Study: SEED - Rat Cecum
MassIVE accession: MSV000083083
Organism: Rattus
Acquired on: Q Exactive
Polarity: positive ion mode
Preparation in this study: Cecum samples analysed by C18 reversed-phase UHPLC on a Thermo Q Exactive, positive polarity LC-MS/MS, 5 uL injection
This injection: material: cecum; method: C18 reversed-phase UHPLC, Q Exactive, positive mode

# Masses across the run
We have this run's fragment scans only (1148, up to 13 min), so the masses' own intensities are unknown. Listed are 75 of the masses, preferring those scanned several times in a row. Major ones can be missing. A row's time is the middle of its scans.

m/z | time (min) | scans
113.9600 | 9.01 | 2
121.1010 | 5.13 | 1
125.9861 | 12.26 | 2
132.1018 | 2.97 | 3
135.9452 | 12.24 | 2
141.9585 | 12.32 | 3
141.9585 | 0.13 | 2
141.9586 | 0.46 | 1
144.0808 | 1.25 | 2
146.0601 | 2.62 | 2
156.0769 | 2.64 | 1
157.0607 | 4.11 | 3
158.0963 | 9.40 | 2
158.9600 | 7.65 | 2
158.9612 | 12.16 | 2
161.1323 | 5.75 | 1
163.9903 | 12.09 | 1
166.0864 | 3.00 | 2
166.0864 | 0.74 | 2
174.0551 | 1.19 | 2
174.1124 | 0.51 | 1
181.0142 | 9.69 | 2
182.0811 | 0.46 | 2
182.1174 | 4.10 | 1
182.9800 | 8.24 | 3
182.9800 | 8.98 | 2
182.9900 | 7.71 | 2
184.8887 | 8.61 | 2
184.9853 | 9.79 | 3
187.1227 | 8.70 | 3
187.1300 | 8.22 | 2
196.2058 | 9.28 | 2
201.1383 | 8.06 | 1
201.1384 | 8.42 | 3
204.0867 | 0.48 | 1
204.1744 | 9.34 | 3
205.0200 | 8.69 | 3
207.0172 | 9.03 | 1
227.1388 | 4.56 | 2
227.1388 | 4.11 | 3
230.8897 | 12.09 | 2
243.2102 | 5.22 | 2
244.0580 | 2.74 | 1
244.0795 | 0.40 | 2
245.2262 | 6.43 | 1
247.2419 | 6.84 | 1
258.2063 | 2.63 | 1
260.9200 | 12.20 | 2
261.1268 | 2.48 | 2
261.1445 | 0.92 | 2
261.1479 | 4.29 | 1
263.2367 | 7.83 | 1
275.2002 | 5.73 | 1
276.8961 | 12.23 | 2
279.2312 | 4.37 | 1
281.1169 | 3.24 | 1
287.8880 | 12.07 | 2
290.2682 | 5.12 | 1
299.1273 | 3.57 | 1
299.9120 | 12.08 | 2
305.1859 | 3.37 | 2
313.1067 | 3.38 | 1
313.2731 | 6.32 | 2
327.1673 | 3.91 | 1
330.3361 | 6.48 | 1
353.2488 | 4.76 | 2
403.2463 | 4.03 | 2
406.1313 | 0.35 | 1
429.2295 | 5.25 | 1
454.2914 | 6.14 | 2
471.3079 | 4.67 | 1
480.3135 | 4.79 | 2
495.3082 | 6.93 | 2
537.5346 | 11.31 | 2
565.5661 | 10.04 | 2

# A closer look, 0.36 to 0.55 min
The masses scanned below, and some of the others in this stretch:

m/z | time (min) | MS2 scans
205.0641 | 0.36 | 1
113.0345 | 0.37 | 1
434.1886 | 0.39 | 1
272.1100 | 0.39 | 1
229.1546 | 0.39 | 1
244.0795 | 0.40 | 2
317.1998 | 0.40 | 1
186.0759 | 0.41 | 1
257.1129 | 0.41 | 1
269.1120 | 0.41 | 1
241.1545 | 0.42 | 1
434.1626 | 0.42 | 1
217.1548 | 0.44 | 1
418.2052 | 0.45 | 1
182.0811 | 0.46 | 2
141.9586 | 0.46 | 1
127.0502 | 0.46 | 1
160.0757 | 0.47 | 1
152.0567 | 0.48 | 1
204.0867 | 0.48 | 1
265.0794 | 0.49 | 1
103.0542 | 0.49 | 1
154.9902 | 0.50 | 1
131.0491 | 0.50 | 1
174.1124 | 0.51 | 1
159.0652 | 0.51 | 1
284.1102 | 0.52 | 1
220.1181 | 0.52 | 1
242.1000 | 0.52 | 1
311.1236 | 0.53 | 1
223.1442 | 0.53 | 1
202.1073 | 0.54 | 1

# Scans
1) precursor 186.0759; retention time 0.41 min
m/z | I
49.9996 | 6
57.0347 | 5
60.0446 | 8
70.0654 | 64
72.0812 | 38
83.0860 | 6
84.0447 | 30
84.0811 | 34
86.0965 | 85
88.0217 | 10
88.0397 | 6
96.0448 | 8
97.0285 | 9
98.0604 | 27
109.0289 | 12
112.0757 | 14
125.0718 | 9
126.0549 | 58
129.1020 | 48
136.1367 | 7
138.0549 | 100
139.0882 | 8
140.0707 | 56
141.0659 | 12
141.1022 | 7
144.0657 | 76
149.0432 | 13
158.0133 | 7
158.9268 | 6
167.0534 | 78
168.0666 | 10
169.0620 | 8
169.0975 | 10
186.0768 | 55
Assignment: Tentatively N-acetylglucosamine, CC(=O)NC1C(O)OC(CO)C(O)C1O (C8H15NO6, [M+H-2H2O]+). (p = 0.58).
Peaks: m/z 60.0446 C2H6NO+ (loss of C6H6O3) | m/z 70.0654 C4H8N+ (loss of C4H4O4) | m/z 72.0812 C4H10N+ (loss of C4H2O4) | m/z 83.0860 C6H11+ (loss of C2HNO4) | m/z 84.0447 C4H6NO+ (loss of C4H6O3) | m/z 84.0811 C5H10N+ (loss of C3H2O4) | m/z 86.0965 C5H12N+ (loss of C3O4) | m/z 88.0397 C3H6NO2+ (loss of C5H6O2) | m/z 96.0448 C5H6NO+ (loss of C3H6O3) | m/z 97.0285 C5H5O2+ (loss of C3H7NO2) | m/z 98.0604 C5H8NO+ (loss of C3H4O3) | m/z 109.0289 C6H5O2+ (loss of C2H7NO2) | m/z 112.0757 C6H10NO+ (loss of C2H2O3) | m/z 126.0549 C6H8NO2+ (loss of C2H4O2) | m/z 138.0549 C7H8NO2+ (loss of CH4O2) | m/z 140.0707 C7H10NO2+ (loss of CH2O2) | m/z 144.0657 C6H10NO3+ (loss of C2H2O) | m/z 186.0768 precursor
Ranked candidates: N-acetylglucosamine, CC(=O)NC1C(O)OC(CO)C(O)C1O as [M+H-2H2O]+, p=0.58 | CC(=O)NC1C2OCC(O2)C(O)C1O as [M+H-H2O]+, p=0.06 | N-Acetyl-D-Mannosamine, CC(=O)NC(C=O)C(O)C(O)C(O)CO as [M+H-2H2O]+, p=0.04 | CC(=O)NC1=CC(O)C(CO)OC1O as [M+H-H2O]+, p=0.04 | none of these, p=0.28

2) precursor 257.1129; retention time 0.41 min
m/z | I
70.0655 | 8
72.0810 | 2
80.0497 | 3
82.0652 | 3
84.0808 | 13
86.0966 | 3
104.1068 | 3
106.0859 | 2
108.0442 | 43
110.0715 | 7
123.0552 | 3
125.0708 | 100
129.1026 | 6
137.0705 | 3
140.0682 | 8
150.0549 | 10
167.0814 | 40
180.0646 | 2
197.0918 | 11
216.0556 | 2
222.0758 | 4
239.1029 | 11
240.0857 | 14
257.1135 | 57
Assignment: Tentatively 1-(beta-Ribofuranosyl)-1,4-dihydronicotinamide, NC(=O)C1=CN(C2OC(CO)C(O)C2O)C=CC1 (C11H16N2O5, [M+H]+). (p = 0.53).
Peaks: m/z 70.0655 C4H8N+ (loss of C7H9NO5) | m/z 84.0808 C5H10N+ (loss of C6H7NO5) | m/z 108.0442 C6H6NO+ (loss of C5H11NO4) | m/z 125.0708 C6H9N2O+ (loss of C5H8O4) | m/z 129.1026 C6H13N2O+ (loss of C5H4O4) | m/z 150.0549 C8H8NO2+ (loss of C3H9NO3) | m/z 167.0814 C8H11N2O2+ (loss of C3H6O3) | m/z 197.0918 C9H13N2O3+ (loss of C2H4O2) | m/z 239.1029 C11H15N2O4+ (loss of H2O) | m/z 240.0857 C11H14NO5+ (loss of NH3) | m/z 257.1135 precursor
Ranked candidates for C11H16N2O5 [M+H]+: 1-(beta-Ribofuranosyl)-1,4-dihydronicotinamide, NC(=O)C1=CN(C2OC(CO)C(O)C2O)C=CC1, p=0.53 | O=C(NC1OC(CO)C(O)C1O)C1C=NC=CC1, p=0.06 | none of these, p=0.41

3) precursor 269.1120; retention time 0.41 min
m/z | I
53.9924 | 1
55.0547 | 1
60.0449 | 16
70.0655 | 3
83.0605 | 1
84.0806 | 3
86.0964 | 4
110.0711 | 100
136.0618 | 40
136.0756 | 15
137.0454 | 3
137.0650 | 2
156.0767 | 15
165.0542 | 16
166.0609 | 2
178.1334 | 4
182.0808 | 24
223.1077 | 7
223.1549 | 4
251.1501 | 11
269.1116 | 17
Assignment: By mass alone: 136.0756 C8H10NO+, 136.0618 C5H6N5+, 110.0711 C5H8N3+, 60.0449 C2H6NO+. Possible markers: 136.0756 (tyrosine immonium), 136.0618 (protonated adenine), 110.0711 (histidine immonium). Formula: undetermined. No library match.

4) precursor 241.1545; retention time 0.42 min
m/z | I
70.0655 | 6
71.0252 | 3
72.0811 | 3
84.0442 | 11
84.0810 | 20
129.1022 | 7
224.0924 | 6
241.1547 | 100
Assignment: Ion formula probably C12H21N2O3+. A better scan would help confirm this. (p = 0.77).
Peaks: m/z 70.0655 C4H8N+ (loss of C8H13NO3) | m/z 72.0811 C4H10N+ (loss of C8H11NO3) | m/z 84.0442 C4H6NO+ (loss of C8H15NO2) | m/z 84.0810 C5H10N+ (loss of C7H11NO3) | m/z 129.1022 C6H13N2O+ (loss of C6H8O2) | m/z 241.1547 precursor

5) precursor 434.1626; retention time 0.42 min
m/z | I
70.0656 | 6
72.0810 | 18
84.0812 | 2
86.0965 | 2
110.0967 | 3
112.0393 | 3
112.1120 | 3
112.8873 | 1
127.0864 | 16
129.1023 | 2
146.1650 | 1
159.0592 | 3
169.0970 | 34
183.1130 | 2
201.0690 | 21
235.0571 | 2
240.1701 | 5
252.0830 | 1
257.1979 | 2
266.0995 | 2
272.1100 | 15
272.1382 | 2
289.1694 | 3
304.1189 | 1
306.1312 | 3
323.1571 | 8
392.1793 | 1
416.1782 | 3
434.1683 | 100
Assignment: Losses from the precursor: C6H10O5 to 272.1100. By mass alone: 169.0970 C8H13N2O2+, 127.0864 C6H11N2O+, 112.1120 C7H14N+, 112.0393 C5H6NO2+, 110.0967 C7H12N+, 84.0812 C5H10N+, 72.0810 C4H10N+, 70.0656 C4H8N+. Possible markers: 70.0656 (proline immonium). Formula: undetermined. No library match.

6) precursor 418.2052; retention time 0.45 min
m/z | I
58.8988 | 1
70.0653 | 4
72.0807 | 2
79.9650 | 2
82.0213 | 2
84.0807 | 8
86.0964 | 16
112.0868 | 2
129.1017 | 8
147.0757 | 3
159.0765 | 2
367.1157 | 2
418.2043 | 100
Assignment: By mass alone: 159.0765 C6H11N2O3+, 147.0757 C5H11N2O3+, 112.0868 C5H10N3+, 86.0964 C5H12N+, 84.0807 C5H10N+, 72.0807 C4H10N+, 70.0653 C4H8N+. Possible markers: 86.0964 (leucine or isoleucine immonium), 84.0807 (lysine or pipecolate immonium), 70.0653 (proline immonium). Formula: undetermined. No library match.

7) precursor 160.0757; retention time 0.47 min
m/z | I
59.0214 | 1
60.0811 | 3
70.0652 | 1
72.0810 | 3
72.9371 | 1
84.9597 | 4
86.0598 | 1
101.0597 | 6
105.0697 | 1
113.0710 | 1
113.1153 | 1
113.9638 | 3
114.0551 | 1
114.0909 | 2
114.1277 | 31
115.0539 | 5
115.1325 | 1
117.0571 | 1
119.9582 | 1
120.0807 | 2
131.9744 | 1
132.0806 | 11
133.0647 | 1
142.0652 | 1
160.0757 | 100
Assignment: Ion formula probably C10H10NO+.

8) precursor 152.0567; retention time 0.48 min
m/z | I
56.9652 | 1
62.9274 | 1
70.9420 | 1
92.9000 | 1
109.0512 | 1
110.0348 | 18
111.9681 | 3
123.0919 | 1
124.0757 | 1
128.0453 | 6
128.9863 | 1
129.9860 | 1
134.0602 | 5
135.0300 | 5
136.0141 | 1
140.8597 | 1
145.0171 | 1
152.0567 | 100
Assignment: Ion formula C5H6N5O+; adduct and structure open. (p = 0.98). Class: Imidazopyrimidines. A better scan would help confirm this.
Peaks: m/z 110.0348 C4H4N3O+ (loss of CH2N2) | m/z 135.0300 C5H3N4O+ (loss of NH3) | m/z 152.0567 precursor

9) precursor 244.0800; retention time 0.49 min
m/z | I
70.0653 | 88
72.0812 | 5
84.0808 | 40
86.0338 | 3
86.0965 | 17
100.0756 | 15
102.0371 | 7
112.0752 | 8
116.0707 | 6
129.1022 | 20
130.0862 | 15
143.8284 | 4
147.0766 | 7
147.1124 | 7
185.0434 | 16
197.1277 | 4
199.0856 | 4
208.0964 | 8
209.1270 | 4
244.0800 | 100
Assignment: Ion formula probably C8H15NNaO6+. A better scan would help confirm this. (p = 0.66).
Peaks: m/z 70.0653 C4H8N+ (loss of C4H7NaO6) | m/z 72.0812 C4H10N+ (loss of C4H5NaO6) | m/z 84.0808 C5H10N+ (loss of C3H5NaO6) | m/z 86.0965 C5H12N+ (loss of C3H3NaO6) | m/z 100.0756 C5H10NO+ (loss of C3H5NaO5) | m/z 112.0752 C6H10NO+ (loss of C2H5NaO5) | m/z 116.0707 C5H10NO2+ (loss of C3H5NaO4) | m/z 130.0862 C6H12NO2+ (loss of C2H3NaO4) | m/z 244.0800 precursor
Ranked candidates for C8H15NO6 [M+Na]+: N-Acetyl-D-Mannosamine, CC(=O)NC(C=O)C(O)C(O)C(O)CO, p=0.09 | N-acetylglucosamine, CC(=O)NC1C(O)OC(CO)C(O)C1O, p=0.04 | none of these, p=0.87

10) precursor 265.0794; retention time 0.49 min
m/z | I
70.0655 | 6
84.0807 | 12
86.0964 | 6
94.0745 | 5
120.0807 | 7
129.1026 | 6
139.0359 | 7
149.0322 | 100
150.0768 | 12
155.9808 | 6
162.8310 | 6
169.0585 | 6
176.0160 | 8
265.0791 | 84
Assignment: Tentatively Thymidine, Cc1cn(C2CC(O)C(CO)O2)c(=O)[nH]c1=O (C10H14N2O5, [M+Na]+). (p = 0.70). Class: Pyrimidine nucleosides.
Peaks: m/z 70.0655 C4H8N+ (loss of C6H6NNaO5) | m/z 84.0807 C5H10N+ (loss of C5H4NNaO5) | m/z 86.0964 C5H12N+ (loss of C5H2NNaO5) | m/z 120.0807 C8H10N+ (loss of C2H4NNaO5) | m/z 129.1026 C6H13N2O+ (loss of C4HNaO4) | m/z 139.0359 C5H8NaO3+ (loss of C5H6N2O2) | m/z 149.0322 C5H6N2NaO2+ (loss of C5H8O3) | m/z 150.0768 C5H12NO4+ (loss of C5H2NNaO) | m/z 169.0585 C5H10N2NaO3+ (loss of C5H4O2) | m/z 265.0791 precursor
Ranked candidates for C10H14N2O5 [M+Na]+: Thymidine, Cc1cn(C2CC(O)C(CO)O2)c(=O)[nH]c1=O, p=0.70 | none of these, p=0.30

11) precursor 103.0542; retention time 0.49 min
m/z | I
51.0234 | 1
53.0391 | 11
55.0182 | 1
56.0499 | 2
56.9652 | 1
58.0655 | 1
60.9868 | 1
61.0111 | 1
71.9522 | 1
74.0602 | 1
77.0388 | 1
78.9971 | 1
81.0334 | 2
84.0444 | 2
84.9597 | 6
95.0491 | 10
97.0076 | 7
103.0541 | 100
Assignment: Ion formula C8H7+; adduct and structure open. A better scan would help confirm this.

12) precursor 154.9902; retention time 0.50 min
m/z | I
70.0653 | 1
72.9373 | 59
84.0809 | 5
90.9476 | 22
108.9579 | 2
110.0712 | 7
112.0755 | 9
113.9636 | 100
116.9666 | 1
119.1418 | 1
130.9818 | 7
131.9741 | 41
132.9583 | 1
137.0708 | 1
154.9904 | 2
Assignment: Reads as inorganic or metal-containing ion. (p = 0.80)

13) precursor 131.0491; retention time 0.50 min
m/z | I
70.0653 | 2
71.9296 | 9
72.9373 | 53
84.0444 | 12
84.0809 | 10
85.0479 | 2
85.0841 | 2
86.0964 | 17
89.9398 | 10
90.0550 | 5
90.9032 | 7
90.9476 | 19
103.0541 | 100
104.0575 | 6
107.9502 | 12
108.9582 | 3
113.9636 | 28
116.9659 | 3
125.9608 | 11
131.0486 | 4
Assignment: Losses from the precursor: CO to 103.0541. By mass alone: 103.0541 C8H7+, 84.0809 C5H10N+. Formula: undetermined. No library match.

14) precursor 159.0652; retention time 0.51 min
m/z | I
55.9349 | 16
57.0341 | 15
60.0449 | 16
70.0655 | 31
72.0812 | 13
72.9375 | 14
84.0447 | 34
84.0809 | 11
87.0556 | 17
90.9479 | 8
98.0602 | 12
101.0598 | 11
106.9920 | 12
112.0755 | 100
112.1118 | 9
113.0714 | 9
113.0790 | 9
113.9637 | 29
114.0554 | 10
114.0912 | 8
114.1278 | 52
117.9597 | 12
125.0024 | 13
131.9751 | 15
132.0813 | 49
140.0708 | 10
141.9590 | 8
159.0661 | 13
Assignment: By mass alone: 114.0554 C5H8NO2+, 113.0714 C5H9N2O+, 101.0598 C5H9O2+, 98.0602 C5H8NO+, 87.0556 C3H7N2O+, 84.0447 C4H6NO+, 57.0341 C3H5O+. Possible markers: 84.0447 (glutamate or glutamine fragment). Formula: undetermined. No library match.

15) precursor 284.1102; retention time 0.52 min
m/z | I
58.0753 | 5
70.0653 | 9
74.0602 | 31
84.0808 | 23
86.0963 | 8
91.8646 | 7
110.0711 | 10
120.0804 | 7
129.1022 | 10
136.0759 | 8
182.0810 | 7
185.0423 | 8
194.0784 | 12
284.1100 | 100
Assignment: Ion formula probably C11H19NNaO6+. Another ion of the same compound would help confirm this. (p = 0.88).
Peaks: m/z 70.0653 C4H8N+ | m/z 74.0602 C3H8NO+ | m/z 84.0808 C5H10N+ | m/z 86.0963 C5H12N+ (loss of C6H7NaO6) | m/z 120.0804 C8H10N+ | m/z 136.0759 C8H10NO+ | m/z 182.0810 C9H12NO3+ | m/z 185.0423 C6H10NaO5+ (loss of C5H9NO) | m/z 194.0784 C8H13NNaO3+ (loss of C3H6O3) | m/z 284.1100 precursor

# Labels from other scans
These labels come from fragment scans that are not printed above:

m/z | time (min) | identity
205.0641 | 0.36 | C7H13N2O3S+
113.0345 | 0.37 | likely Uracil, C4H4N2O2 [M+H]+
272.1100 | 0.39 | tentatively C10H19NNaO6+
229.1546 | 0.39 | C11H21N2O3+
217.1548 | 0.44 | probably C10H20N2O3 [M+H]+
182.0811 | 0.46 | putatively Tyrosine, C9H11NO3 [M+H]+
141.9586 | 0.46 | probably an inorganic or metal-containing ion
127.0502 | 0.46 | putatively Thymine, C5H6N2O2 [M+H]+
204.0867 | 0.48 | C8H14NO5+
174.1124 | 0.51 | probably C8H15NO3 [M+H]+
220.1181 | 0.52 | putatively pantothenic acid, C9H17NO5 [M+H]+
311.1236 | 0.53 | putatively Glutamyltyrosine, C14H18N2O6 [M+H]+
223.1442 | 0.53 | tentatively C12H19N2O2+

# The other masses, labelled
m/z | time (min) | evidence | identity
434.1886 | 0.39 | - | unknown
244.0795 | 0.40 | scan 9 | tentatively C8H15NNaO6+
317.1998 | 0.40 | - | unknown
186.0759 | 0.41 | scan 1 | tentatively N-acetylglucosamine, C8H15NO6 [M+H-2H2O]+
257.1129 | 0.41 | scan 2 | tentatively 1-(beta-Ribofuranosyl)-1,4-dihydronicotinamide, C11H16N2O5 [M+H]+
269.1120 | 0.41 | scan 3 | unknown
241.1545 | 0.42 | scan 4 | tentatively C12H21N2O3+
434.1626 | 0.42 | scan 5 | unknown
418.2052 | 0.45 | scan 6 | unknown
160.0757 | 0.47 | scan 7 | tentatively C10H10NO+
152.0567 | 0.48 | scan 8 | probably C5H6N5O+
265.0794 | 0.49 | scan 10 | tentatively Thymidine, C10H14N2O5 [M+Na]+
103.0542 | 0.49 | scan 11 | probably C8H7+
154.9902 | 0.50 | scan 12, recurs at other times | probably an inorganic or metal-containing ion (perhaps background, or a peak's tail)
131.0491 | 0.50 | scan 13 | unknown
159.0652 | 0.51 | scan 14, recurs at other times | unknown (perhaps background, or a peak's tail)
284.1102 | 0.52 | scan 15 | tentatively C11H19NNaO6+
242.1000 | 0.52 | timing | probably [M+Na]+ of the molecule that gives 220.1181 (putatively pantothenic acid)
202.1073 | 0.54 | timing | probably [M+H-H2O]+ of the molecule that gives 220.1181 (putatively pantothenic acid)

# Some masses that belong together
- At 0.52 min, 3 masses probably come from one molecule, putatively pantothenic acid (C9H17NO5): 220.1181 [M+H]+, 242.1000 [M+Na]+ and 202.1073 [M+H-H2O]+.